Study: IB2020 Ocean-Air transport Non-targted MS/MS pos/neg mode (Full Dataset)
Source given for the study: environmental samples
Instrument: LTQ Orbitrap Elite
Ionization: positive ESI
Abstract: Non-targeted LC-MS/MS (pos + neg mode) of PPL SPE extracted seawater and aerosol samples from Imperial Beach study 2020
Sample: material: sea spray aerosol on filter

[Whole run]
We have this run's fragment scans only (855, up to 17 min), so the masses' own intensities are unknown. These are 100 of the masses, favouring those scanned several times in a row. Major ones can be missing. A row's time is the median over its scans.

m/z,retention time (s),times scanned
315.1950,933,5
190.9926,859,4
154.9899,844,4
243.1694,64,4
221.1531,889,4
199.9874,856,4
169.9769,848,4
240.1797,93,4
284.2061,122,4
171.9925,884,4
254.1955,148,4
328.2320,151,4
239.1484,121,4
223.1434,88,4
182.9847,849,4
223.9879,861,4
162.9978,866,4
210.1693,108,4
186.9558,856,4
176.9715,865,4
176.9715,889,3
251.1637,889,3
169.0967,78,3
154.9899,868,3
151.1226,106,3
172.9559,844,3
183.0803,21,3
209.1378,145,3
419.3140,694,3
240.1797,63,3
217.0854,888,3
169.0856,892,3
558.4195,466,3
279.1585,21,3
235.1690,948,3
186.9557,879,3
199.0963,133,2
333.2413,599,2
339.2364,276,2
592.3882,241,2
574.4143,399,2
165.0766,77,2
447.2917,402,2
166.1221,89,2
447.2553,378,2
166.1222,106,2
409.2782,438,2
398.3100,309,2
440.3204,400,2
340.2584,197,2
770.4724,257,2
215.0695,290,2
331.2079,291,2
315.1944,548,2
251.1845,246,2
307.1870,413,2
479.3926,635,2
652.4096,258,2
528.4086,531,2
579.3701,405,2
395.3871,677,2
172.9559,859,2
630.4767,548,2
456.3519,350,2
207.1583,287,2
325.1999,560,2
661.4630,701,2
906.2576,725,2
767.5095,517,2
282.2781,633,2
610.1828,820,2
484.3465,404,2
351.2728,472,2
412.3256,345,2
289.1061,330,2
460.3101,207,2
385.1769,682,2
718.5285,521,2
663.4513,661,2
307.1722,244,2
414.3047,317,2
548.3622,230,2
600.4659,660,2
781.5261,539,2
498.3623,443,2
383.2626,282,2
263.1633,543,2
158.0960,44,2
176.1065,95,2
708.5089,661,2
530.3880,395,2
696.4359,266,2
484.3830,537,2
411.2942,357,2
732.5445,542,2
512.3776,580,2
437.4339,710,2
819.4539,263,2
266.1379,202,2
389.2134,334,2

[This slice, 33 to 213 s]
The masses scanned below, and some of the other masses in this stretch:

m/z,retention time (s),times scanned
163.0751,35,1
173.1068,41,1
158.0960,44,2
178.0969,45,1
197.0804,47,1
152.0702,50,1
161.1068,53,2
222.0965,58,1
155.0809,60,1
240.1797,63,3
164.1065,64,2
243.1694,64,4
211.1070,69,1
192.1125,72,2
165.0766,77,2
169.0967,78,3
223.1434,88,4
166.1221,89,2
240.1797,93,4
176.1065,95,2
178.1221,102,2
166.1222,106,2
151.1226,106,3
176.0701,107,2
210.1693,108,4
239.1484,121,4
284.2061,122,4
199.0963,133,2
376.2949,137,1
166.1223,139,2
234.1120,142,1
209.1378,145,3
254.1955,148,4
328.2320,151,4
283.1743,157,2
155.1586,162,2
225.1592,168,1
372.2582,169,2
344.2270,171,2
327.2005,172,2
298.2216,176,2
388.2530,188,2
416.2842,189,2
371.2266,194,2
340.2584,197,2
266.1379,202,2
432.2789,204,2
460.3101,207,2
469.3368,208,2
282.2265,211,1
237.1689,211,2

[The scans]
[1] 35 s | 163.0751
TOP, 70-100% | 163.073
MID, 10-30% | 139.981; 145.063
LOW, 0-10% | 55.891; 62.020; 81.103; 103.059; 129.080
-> Ion formula C10H11O2+; adduct and structure open. A better scan would help confirm this.

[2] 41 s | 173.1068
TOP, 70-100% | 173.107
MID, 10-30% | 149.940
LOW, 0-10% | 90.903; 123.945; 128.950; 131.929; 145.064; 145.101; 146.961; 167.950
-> Likely inorganic or metal-containing ion.

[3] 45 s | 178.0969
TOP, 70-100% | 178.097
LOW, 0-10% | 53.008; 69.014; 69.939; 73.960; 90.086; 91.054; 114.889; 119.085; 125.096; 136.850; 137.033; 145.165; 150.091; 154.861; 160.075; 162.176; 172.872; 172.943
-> By mass alone: 150.091 C9H12NO+, 125.096 C8H13O+, 119.085 C9H11+, 91.054 C7H7+. Commonly read as 91.054 (benzyl or tropylium), though other structures fit. Formula: undetermined. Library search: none.

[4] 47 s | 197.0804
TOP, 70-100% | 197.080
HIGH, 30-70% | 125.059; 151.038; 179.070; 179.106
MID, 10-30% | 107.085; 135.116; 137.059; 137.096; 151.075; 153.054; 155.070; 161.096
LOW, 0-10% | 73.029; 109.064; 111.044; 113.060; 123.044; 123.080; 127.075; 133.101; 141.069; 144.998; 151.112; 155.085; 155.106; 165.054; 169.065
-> Ion C10H13O4+, likely [M+H]+ of C10H12O4; structure open.
Fragment ions:
- 197.080 C10H13O4+ precursor
- 179.070 C10H11O3+ (loss of H2O)
- 165.054 C9H9O3+ (loss of CH4O)
- 155.070 C8H11O3+ (loss of C2H2O)
- 153.054 C8H9O3+ (loss of C2H4O)
- 151.075 C9H11O2+ (loss of CH2O2)
- 151.038 C8H7O3+ (loss of C2H6O)
- 137.059 C8H9O2+ (loss of C2H4O2)
- 127.075 C7H11O2+ (loss of C3H2O2)
- 125.059 C7H9O2+ (loss of C3H4O2)
- 123.080 C8H11O+ (loss of C2H2O3)
- 123.044 C7H7O2+ (loss of C3H6O2)
- 113.060 C6H9O2+ (loss of C4H4O2)
- 111.044 C6H7O2+ (loss of C4H6O2)
- 109.064 C7H9O+ (loss of C3H4O3)
- 107.085 C8H11+ (loss of C2H2O4)
- 73.029 C3H5O2+

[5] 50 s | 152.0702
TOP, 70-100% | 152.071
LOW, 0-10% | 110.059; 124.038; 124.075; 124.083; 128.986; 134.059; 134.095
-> Precursor loses H2O to 134.059, CO to 124.075, C2H4 to 124.038, C2H2O to 110.059. By mass alone: 124.075 C7H10NO+. Formula: undetermined. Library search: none.

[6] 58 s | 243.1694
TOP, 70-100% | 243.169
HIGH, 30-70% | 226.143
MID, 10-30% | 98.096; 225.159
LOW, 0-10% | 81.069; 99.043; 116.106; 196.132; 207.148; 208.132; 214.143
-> Ion formula C12H23N2O3+; adduct and structure open.
Fragment ions:
- 243.169 C12H23N2O3+ precursor
- 226.143 C12H20NO3+ (loss of NH3)
- 225.159 C12H21N2O2+ (loss of H2O)
- 214.143 C11H20NO3+ (loss of CH3N)
- 208.132 C12H18NO2+ (loss of H2O + NH3)
- 207.148 C12H19N2O+ (loss of 2 H2O)
- 196.132 C11H18NO2+ (loss of CH5NO)
- 116.106 C6H14NO+
- 99.043 C5H7O2+
- 98.096 C6H12N+
- 81.069 C6H9+

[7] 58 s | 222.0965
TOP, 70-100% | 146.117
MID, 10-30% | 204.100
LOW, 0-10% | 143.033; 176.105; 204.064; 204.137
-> Ion formula C8H16NO6+; adduct and structure open. Another ion of the same compound would help confirm this.
Fragment ions:
- 143.033 C6H7O4+

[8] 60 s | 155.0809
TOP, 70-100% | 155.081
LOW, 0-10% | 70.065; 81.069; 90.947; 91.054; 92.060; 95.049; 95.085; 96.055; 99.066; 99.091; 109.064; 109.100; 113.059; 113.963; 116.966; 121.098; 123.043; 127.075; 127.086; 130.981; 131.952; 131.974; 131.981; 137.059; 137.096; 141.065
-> Ion formula probably C7H11N2O2+.

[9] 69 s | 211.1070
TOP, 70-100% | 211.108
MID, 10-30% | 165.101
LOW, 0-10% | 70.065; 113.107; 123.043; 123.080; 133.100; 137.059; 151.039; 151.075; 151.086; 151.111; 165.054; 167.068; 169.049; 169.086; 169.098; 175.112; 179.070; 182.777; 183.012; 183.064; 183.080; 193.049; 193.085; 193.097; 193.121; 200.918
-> Ion formula C10H15N2O3+; adduct and structure open.
Candidates for C10H14N2O3 [M+H]+, with the chance of each:
- Cyclic-Pro-hyp, O=C1C2CC(O)CN2C(=O)C2CCCN12, p=7%
- Pelopurin A, O=C1C2CCCN2C(=O)C2(O)CCCN12, p=6%
- none of these, p=87%
Fragment ions:
- 211.108 C10H15N2O3+ precursor
- 169.086 C9H13O3+ (loss of CH2N2)
- 165.101 C9H13N2O+ (loss of CH2O2)
- 165.054 C9H9O3+ (loss of CH6N2)
- 151.086 C8H11N2O+ (loss of C2H4O2)
- 151.075 C9H11O2+ (loss of CH4N2O)
- 151.039 C8H7O3+ (loss of C2H8N2)
- 137.059 C8H9O2+ (loss of C2H6N2O)
- 123.080 C8H11O+ (loss of C2H4N2O2)
- 123.043 C7H7O2+ (loss of C3H8N2O)
- 113.107 C6H13N2+ (loss of C4H2O3)
- 70.065 C4H8N+

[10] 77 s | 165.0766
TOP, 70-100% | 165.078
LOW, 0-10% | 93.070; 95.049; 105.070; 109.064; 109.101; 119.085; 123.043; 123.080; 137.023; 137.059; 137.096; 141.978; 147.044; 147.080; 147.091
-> By mass alone: 137.059 C8H9O2+, 123.080 C8H11O+, 123.043 C7H7O2+, 119.085 C9H11+, 109.064 C7H9O+, 105.070 C8H9+, 95.049 C6H7O+, 93.070 C7H9+. Formula: undetermined. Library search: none.

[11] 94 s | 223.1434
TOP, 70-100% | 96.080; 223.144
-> Ion formula C12H19N2O2+; adduct and structure open.
Fragment ions:
- 223.144 C12H19N2O2+ precursor
- 96.080 C6H10N+

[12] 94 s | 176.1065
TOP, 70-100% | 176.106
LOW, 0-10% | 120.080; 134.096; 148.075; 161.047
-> Ion formula C11H14NO+; adduct and structure open.
Candidates for C11H13NO [M+H]+, with the chance of each:
- 1,2,3,5,6,7-hexahydropyrrolo[1,2-a]indol-8-one, O=C1CCCc2cc3n(c21)CCC3, p=10%
- none of these, p=90%
Fragment ions:
- 176.106 C11H14NO+ precursor
- 148.075 C9H10NO+ (loss of C2H4)
- 134.096 C9H12N+ (loss of C2H2O)
- 120.080 C8H10N+ (loss of C3H4O)

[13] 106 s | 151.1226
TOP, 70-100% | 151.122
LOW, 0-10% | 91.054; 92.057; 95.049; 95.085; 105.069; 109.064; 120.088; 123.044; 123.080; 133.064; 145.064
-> By mass alone: 105.069 C8H9+, 95.085 C7H11+, 91.054 C7H7+. Commonly read as 91.054 (benzyl or tropylium), though other structures fit. Formula: undetermined. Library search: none.

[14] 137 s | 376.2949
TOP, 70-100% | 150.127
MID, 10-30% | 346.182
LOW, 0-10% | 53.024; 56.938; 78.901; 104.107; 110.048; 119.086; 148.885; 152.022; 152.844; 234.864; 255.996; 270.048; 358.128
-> Ion C22H38N3O2+, likely [M+H]+ of C22H37N3O2; structure open. A better scan would help confirm this.
Fragment ions:
- 150.127 C10H16N+
- 119.086 C9H11+
- 104.107 C5H14NO+

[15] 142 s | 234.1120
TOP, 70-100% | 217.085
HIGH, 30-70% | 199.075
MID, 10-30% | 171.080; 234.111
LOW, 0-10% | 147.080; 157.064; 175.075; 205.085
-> Ion formula C13H16NO3+; adduct and structure open.
Fragment ions:
- 234.111 C13H16NO3+ precursor
- 217.085 C13H13O3+ (loss of NH3)
- 205.085 C12H13O3+ (loss of CH3N)
- 199.075 C13H11O2+ (loss of H2O + NH3)
- 175.075 C11H11O2+ (loss of C2H5NO)
- 171.080 C12H11O+ (loss of CH5NO2)
- 157.064 C11H9O+ (loss of C2H7NO2)
- 147.080 C10H11O+ (loss of C3H5NO2)

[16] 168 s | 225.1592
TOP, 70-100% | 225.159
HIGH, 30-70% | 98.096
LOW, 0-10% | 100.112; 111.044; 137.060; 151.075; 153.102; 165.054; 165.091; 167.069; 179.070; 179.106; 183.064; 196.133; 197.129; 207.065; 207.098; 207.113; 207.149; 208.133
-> Ion C12H21N2O2+, likely [M+H]+ of C12H20N2O2; structure open.
Fragment ions:
- 225.159 C12H21N2O2+ precursor
- 208.133 C12H18NO2+ (loss of NH3)
- 207.149 C12H19N2O+ (loss of H2O)
- 197.129 C10H17N2O2+ (loss of C2H4)
- 196.133 C11H18NO2+ (loss of CH3N)
- 179.106 C11H15O2+ (loss of CH6N2)
- 165.091 C10H13O2+ (loss of C2H8N2)
- 153.102 C8H13N2O+ (loss of C4H8O)
- 151.075 C9H11O2+ (loss of C3H10N2)
- 137.060 C8H9O2+ (loss of C4H12N2)
- 111.044 C6H7O2+
- 100.112 C6H14N+
- 98.096 C6H12N+

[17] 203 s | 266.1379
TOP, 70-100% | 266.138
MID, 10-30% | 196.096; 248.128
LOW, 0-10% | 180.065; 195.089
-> Ion formula C14H20NO4+; adduct and structure open.
Fragment ions:
- 266.138 C14H20NO4+ precursor
- 248.128 C14H18NO3+ (loss of H2O)
- 196.096 C10H14NO3+ (loss of C4H6O)
- 195.089 C10H13NO3+•
- 180.065 C9H10NO3+ (loss of C5H10O)

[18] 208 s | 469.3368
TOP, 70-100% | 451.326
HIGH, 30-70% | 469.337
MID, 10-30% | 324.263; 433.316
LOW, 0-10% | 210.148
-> Ion C24H45N4O5+, likely [M+H]+ of C24H44N4O5; structure open.
Fragment ions:
- 469.337 C24H45N4O5+ precursor
- 451.326 C24H43N4O4+ (loss of H2O)
- 433.316 C24H41N4O3+ (loss of 2 H2O)
- 324.263 C18H34N3O2+
- 210.148 C12H20NO2+

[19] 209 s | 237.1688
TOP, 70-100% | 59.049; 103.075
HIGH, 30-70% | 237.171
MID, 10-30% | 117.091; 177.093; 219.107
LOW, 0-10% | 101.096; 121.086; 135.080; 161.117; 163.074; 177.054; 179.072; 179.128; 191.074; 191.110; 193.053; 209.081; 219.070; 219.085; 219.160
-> Ion C11H25O5+, likely [M+H]+ of C11H24O5; structure open.
Fragment ions:
- 237.171 C11H25O5+ precursor
- 179.128 C8H19O4+ (loss of C3H6O)
- 161.117 C8H17O3+ (loss of C3H8O2)
- 135.080 C9H11O+
- 121.086 C5H13O3+
- 117.091 C6H13O2+
- 103.075 C5H11O2+
- 101.096 C6H13O+
- 59.049 C3H7O+

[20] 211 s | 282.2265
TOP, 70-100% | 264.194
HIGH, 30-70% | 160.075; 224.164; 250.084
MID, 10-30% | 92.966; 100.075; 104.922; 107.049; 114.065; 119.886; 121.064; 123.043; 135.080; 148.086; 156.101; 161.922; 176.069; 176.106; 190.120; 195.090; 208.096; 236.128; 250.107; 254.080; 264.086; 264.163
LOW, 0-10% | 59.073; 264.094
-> By mass alone: 114.065 C4H8N3O+. Formula: undetermined. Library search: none.

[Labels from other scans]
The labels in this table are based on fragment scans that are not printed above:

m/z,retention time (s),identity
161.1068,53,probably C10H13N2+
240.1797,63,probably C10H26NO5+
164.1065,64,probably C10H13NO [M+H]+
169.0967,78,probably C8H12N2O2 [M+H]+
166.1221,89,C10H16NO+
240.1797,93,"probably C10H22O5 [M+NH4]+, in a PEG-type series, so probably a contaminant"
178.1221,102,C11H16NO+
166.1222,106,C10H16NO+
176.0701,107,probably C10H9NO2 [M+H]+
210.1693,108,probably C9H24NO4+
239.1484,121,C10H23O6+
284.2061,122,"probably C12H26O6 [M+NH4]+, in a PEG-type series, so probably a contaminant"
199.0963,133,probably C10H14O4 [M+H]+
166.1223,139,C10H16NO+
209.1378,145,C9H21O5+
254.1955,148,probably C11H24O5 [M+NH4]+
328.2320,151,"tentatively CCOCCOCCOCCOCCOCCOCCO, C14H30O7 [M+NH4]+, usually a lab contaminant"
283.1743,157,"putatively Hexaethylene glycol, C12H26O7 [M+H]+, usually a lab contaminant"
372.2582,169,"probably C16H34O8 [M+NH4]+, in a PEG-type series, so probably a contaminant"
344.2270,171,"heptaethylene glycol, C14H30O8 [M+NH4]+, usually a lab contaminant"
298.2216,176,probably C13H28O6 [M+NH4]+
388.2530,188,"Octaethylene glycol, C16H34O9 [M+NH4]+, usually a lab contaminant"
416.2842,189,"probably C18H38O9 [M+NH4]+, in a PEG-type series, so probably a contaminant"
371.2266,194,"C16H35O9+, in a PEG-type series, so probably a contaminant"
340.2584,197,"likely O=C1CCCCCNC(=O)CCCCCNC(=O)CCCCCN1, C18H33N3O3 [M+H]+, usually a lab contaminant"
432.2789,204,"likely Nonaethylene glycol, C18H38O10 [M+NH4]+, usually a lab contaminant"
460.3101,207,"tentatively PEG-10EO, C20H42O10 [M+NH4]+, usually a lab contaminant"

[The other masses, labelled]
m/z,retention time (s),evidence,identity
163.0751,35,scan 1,probably C10H11O2+
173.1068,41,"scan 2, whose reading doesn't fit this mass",no label
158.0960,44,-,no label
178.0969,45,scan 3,no label
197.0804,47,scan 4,probably C10H12O4 [M+H]+
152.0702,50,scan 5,no label
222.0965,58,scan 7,probably C8H16NO6+
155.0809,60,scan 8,tentatively C7H11N2O2+
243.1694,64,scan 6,C12H23N2O3+
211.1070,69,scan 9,C10H15N2O3+
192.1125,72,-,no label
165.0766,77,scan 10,no label
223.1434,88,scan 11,C12H19N2O2+
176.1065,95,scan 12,C11H14NO+
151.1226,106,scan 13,no label
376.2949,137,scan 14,probably C22H37N3O2 [M+H]+
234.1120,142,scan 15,C13H16NO3+
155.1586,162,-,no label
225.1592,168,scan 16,probably C12H20N2O2 [M+H]+
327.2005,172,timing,"probably [M+H]+ of the molecule that gives 344.2270 (heptaethylene glycol), usually a lab contaminant"
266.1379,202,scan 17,C14H20NO4+
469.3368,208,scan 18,probably C24H44N4O5 [M+H]+
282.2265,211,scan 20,no label
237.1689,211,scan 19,probably C11H24O5 [M+H]+

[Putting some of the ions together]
- At 171 s, 2 masses probably come from one molecule, heptaethylene glycol (C14H30O8), usually a lab contaminant: 344.2270 [M+NH4]+ and 327.2005 [M+H]+.